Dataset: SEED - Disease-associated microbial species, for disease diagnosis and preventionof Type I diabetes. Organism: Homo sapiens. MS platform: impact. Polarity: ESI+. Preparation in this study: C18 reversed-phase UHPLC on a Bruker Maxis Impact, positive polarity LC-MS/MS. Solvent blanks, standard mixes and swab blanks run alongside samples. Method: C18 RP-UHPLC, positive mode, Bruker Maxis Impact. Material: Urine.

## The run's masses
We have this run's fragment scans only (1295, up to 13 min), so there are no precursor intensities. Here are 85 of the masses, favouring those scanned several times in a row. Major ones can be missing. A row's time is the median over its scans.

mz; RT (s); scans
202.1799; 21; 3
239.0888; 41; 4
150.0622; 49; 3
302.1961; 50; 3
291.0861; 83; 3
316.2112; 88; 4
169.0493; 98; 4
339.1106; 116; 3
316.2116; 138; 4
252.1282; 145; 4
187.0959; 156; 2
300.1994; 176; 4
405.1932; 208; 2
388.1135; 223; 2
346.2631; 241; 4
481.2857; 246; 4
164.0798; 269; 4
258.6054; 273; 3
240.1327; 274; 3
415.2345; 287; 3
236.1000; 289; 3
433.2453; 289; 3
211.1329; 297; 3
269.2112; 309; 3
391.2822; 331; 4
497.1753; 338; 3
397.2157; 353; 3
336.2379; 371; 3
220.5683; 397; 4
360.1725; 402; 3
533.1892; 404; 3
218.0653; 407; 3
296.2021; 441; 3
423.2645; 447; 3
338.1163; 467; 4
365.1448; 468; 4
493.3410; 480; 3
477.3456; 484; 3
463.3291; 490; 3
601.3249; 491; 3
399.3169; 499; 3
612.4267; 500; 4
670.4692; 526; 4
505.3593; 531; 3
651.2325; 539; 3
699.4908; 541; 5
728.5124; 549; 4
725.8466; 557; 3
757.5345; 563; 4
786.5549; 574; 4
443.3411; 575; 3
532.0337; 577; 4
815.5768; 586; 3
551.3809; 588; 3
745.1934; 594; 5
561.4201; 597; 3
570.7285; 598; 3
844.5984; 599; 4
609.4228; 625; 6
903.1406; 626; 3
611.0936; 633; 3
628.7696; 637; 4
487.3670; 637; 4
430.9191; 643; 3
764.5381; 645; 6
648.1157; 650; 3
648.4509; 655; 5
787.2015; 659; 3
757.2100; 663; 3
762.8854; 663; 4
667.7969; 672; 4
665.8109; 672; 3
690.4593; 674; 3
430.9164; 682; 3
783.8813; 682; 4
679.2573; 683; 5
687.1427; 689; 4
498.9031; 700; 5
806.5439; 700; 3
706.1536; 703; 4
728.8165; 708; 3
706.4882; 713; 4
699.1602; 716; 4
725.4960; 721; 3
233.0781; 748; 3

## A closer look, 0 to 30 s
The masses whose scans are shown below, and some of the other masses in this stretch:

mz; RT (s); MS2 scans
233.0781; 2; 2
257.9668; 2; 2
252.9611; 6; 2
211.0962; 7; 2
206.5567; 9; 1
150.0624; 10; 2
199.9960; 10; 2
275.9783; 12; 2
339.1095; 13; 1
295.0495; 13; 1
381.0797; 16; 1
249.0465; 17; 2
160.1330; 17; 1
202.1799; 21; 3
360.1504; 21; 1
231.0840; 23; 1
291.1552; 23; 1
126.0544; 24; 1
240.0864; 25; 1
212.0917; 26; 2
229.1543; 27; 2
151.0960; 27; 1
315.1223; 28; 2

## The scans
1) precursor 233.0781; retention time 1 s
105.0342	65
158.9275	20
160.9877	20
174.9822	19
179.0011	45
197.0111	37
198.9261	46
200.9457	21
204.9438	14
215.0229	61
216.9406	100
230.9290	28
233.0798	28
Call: Reads as inorganic or metal-containing ion. This scan alone may not settle the call.

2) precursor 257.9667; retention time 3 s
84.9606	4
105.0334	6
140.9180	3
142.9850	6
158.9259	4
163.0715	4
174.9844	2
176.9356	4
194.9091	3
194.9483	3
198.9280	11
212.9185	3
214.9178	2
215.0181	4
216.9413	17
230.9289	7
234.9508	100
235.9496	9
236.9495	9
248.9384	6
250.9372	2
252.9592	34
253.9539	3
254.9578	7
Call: Reads as inorganic or metal-containing ion.

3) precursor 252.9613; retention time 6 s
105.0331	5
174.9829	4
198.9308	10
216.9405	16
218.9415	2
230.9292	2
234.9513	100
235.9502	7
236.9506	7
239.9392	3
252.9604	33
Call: Reads as inorganic or metal-containing ion.

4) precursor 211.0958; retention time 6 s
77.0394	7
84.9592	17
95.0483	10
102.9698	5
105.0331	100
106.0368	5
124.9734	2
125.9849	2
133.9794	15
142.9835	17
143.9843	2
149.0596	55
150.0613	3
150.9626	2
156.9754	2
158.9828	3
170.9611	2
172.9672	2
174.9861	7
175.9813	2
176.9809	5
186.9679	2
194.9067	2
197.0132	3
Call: [M+H]+ of C11H14O4, probably 2-(2-Hydroxyethoxy)ethyl benzoate, O=C(OCCOCCO)c1ccccc1. Likely class: Benzene and substituted derivatives.
Peak formulas, by exact mass: 77.0394: C6H5+ phenyl; 95.0483: C6H7O+; 105.0331: C7H5O+ benzoyl; 149.0596: C9H9O2+ (C2H6O2 lost)
Ranked candidates for C11H14O4 [M+H]+: 2-(2-Hydroxyethoxy)ethyl benzoate, O=C(OCCOCCO)c1ccccc1 (0.73); none of these (0.27)

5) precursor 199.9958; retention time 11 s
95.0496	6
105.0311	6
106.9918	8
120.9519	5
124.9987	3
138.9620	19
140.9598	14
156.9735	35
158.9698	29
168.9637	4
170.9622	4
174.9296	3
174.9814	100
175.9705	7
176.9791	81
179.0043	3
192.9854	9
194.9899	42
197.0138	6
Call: Reads as inorganic or metal-containing ion.

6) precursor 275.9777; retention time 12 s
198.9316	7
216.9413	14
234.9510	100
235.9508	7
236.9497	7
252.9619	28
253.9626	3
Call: Reads as inorganic or metal-containing ion.

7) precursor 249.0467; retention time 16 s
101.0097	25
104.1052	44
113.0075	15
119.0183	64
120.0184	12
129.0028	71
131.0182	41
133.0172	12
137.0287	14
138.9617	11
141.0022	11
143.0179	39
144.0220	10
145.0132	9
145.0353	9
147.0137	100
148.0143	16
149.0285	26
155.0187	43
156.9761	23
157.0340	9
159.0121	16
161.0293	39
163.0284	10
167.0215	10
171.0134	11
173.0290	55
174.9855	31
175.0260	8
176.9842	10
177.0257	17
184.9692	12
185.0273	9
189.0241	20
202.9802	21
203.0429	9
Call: Losses from the precursor: C2H4O2 to 189.0241. Candidate ion formulas, none certain: C6H9N4O7+, score 0.12. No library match.

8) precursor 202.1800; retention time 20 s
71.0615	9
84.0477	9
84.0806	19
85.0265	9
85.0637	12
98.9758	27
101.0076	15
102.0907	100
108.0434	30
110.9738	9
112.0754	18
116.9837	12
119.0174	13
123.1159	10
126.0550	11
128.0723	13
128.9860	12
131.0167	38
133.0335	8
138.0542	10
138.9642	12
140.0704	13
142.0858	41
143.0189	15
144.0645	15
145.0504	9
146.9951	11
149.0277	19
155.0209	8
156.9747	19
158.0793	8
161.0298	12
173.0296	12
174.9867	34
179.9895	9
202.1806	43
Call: Best ion formula, uncertain: C11H24NO2+. Much of the strong signal is not assigned to this ion.

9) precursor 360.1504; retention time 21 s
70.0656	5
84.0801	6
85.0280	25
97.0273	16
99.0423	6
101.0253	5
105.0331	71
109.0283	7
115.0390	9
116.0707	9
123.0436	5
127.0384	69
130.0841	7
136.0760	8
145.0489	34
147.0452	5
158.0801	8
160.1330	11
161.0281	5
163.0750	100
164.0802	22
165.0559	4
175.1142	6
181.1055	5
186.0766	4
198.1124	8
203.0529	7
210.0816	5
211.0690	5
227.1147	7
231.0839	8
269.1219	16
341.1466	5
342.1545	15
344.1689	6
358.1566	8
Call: C12H26NO11+; most likely C12H22O11 as [M+NH4]+. No structure assigned.
Peak formulas, by exact mass: 85.0280: C4H5O2+; 97.0273: C5H5O2+; 99.0423: C5H7O2+; 105.0331: C7H5O+; 109.0283: C6H5O2+; 115.0390: C5H7O3+; 123.0436: C7H7O2+; 127.0384: C6H7O3+; 145.0489: C6H9O4+; 147.0452: C9H7O2+; 158.0801: C7H12NO3+; 160.1330: C8H18NO2+; 163.0750: C10H11O2+; 165.0559: C9H9O3+; 181.1055: C7H17O5+; 186.0766: C8H12NO4+; 198.1124: C10H16NO3+; 227.1147: C8H19O7+; 231.0839: C10H15O6+; 269.1219: C10H21O8+ (C2H5NO3 lost)
Ranked candidates for C12H22O11 [M+NH4]+: Kojibiose, O=CC(OC1OC(CO)C(O)C(O)C1O)C(O)C(O)C(O)CO (0.06); Palatinose, O=C(CO)C(O)C(O)C(O)COC1OC(CO)C(O)C(O)C1O (0.05); none of these (0.89)

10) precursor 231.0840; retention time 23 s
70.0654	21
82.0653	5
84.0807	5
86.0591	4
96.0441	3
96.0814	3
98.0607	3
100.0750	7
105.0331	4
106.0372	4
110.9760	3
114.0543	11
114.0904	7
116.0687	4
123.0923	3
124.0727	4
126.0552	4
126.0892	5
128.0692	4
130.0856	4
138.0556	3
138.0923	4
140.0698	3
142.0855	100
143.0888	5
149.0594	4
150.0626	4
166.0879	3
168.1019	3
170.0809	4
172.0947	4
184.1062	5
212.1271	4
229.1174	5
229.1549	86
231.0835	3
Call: Small ions: 84.0807 C5H10N+, 70.0654 C4H8N+. Often a marker: 70.0654 (proline immonium); isomers are possible. No formula scored well. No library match.

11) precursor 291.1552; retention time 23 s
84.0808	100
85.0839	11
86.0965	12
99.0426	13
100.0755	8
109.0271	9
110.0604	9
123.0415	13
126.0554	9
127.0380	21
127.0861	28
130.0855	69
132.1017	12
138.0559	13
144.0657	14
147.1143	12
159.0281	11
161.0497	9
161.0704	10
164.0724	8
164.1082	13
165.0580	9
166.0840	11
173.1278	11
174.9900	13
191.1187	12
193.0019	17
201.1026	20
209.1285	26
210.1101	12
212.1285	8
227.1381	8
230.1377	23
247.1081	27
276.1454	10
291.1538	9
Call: Small ions: 86.0965 C5H12N+, 84.0808 C5H10N+. Often a marker: 84.0808 (lysine or pipecolate immonium); isomers are possible. Candidate ion formulas, none certain: C12H23N2O6+, score 0.32. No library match.

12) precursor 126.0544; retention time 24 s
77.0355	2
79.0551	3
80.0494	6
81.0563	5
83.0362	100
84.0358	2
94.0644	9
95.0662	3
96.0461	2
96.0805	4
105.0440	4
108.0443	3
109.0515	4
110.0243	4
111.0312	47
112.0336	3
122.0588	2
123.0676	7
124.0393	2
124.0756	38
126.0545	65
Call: C6H8NO2+; most likely C6H7NO2 as [M+H]+. No structure assigned.
Peak formulas, by exact mass: 80.0494: C5H6N+ (CH2O2 lost); 110.0243: C5H4NO2+ (CH4 lost); 126.0545: C6H8NO2+ precursor

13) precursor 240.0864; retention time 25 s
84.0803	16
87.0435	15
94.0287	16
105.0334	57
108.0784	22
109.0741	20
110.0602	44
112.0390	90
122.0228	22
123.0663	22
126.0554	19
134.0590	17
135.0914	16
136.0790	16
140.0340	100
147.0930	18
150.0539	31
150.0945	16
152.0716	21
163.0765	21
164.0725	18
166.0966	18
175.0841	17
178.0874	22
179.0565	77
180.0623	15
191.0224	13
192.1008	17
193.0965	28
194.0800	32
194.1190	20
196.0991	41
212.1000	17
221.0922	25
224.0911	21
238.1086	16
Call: C11H14NO5+; most likely C11H13NO5 as [M+H]+. No structure assigned.
Peak formulas, by exact mass: 84.0803: C5H10N+; 87.0435: C4H7O2+; 94.0287: C5H4NO+; 105.0334: C7H5O+; 110.0602: C6H8NO+; 112.0390: C5H6NO2+; 122.0228: C6H4NO2+; 126.0554: C6H8NO2+; 134.0590: C8H8NO+; 140.0340: C6H6NO3+; 150.0539: C8H8NO2+ (C3H6O3 lost); 152.0716: C8H10NO2+ (C3H4O3 lost); 163.0765: C10H11O2+ (CH3NO3 lost); 164.0725: C9H10NO2+ (C2H4O3 lost); 178.0874: C10H12NO2+ (CH2O3 lost); 194.0800: C10H12NO3+ (CH2O2 lost); 196.0991: C10H14NO3+ (CO2 lost)

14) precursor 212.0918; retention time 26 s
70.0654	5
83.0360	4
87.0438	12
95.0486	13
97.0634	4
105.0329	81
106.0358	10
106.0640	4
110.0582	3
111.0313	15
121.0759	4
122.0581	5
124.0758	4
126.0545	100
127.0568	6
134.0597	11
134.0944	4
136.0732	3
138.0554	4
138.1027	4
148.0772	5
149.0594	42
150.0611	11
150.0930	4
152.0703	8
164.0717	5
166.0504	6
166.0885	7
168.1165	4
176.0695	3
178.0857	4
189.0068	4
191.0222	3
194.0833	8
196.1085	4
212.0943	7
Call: C10H14NO4+; most likely C10H13NO4 as [M+H]+. No structure assigned. This scan alone may not settle the call.
Peak formulas, by exact mass: 70.0654: C4H8N+; 87.0438: C4H7O2+; 95.0486: C6H7O+; 105.0329: C7H5O+; 106.0640: C7H8N+; 124.0758: C7H10NO+ (C3H4O3 lost); 126.0545: C6H8NO2+ (C4H6O2 lost); 134.0597: C8H8NO+ (C2H6O3 lost); 138.0554: C7H8NO2+ (C3H6O2 lost); 148.0772: C9H10NO+ (CH2O2 + H2O lost); 149.0594: C9H9O2+ (CH5NO2 lost); 152.0703: C8H10NO2+ (C2H4O2 lost); 164.0717: C9H10NO2+ (CH4O2 lost); 166.0504: C8H8NO3+ (C2H6O lost); 194.0833: C10H12NO3+ (H2O lost); 212.0943: C10H14NO4+ precursor

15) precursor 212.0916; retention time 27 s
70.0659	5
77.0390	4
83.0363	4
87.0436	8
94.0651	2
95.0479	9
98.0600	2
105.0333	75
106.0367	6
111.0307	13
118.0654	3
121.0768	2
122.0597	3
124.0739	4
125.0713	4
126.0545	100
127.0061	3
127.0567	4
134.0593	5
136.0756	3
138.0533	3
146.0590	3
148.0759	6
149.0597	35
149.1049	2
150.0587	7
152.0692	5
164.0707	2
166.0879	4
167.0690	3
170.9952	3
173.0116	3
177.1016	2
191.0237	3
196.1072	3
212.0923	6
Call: C10H14NO4+; most likely C10H13NO4 as [M+H]+. No structure assigned. This scan alone may not settle the call.
Peak formulas, by exact mass: 70.0659: C4H8N+; 87.0436: C4H7O2+; 95.0479: C6H7O+; 105.0333: C7H5O+; 126.0545: C6H8NO2+ (C4H6O2 lost); 134.0593: C8H8NO+ (C2H6O3 lost); 148.0759: C9H10NO+ (CH2O2 + H2O lost); 149.0597: C9H9O2+ (CH5NO2 lost); 152.0692: C8H10NO2+ (C2H4O2 lost); 212.0923: C10H14NO4+ precursor

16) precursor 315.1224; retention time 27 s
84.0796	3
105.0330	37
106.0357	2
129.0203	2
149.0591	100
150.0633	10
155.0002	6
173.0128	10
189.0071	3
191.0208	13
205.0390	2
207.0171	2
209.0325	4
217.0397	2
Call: [M+H]+ of C18H18O5, probably Diethylene glycol dibenzoate, O=C(OCCOCCOC(=O)c1ccccc1)c1ccccc1.
Peak formulas, by exact mass: 105.0330: C7H5O+ benzoyl; 149.0591: C9H9O2+
Ranked candidates for C18H18O5 [M+H]+: Diethylene glycol dibenzoate, O=C(OCCOCCOC(=O)c1ccccc1)c1ccccc1 (0.82); none of these (0.18)

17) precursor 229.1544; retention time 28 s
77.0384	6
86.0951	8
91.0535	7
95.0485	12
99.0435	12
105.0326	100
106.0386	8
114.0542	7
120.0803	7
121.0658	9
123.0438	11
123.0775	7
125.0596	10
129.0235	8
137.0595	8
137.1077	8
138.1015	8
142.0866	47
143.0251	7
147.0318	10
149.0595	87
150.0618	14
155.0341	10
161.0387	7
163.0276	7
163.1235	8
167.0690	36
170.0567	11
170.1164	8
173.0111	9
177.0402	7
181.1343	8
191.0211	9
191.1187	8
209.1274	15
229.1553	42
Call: The ion is C11H21N2O3+. This scan alone may not settle the call.

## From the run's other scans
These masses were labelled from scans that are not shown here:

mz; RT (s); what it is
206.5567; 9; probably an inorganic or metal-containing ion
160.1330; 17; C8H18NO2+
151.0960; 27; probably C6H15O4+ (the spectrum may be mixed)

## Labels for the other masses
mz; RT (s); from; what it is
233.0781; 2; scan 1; probably an inorganic or metal-containing ion
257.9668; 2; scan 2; probably an inorganic or metal-containing ion
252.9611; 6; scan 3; probably an inorganic or metal-containing ion
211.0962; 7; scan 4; likely 2-(2-Hydroxyethoxy)ethyl benzoate, C11H14O4 [M+H]+, usually a lab contaminant
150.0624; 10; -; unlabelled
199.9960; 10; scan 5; probably an inorganic or metal-containing ion
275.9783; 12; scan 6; probably an inorganic or metal-containing ion
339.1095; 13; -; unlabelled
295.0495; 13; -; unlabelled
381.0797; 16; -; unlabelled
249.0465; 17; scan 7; unlabelled
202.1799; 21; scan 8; tentatively C11H24NO2+ (the spectrum may be mixed)
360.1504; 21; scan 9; probably C12H22O11 [M+NH4]+
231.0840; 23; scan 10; unlabelled
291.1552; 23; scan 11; unlabelled
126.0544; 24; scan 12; probably C6H7NO2 [M+H]+
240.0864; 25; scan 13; probably C11H13NO5 [M+H]+
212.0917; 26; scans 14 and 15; probably C10H13NO4 [M+H]+
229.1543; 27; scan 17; probably C11H21N2O3+
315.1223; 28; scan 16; likely Diethylene glycol dibenzoate, C18H18O5 [M+H]+, usually a lab contaminant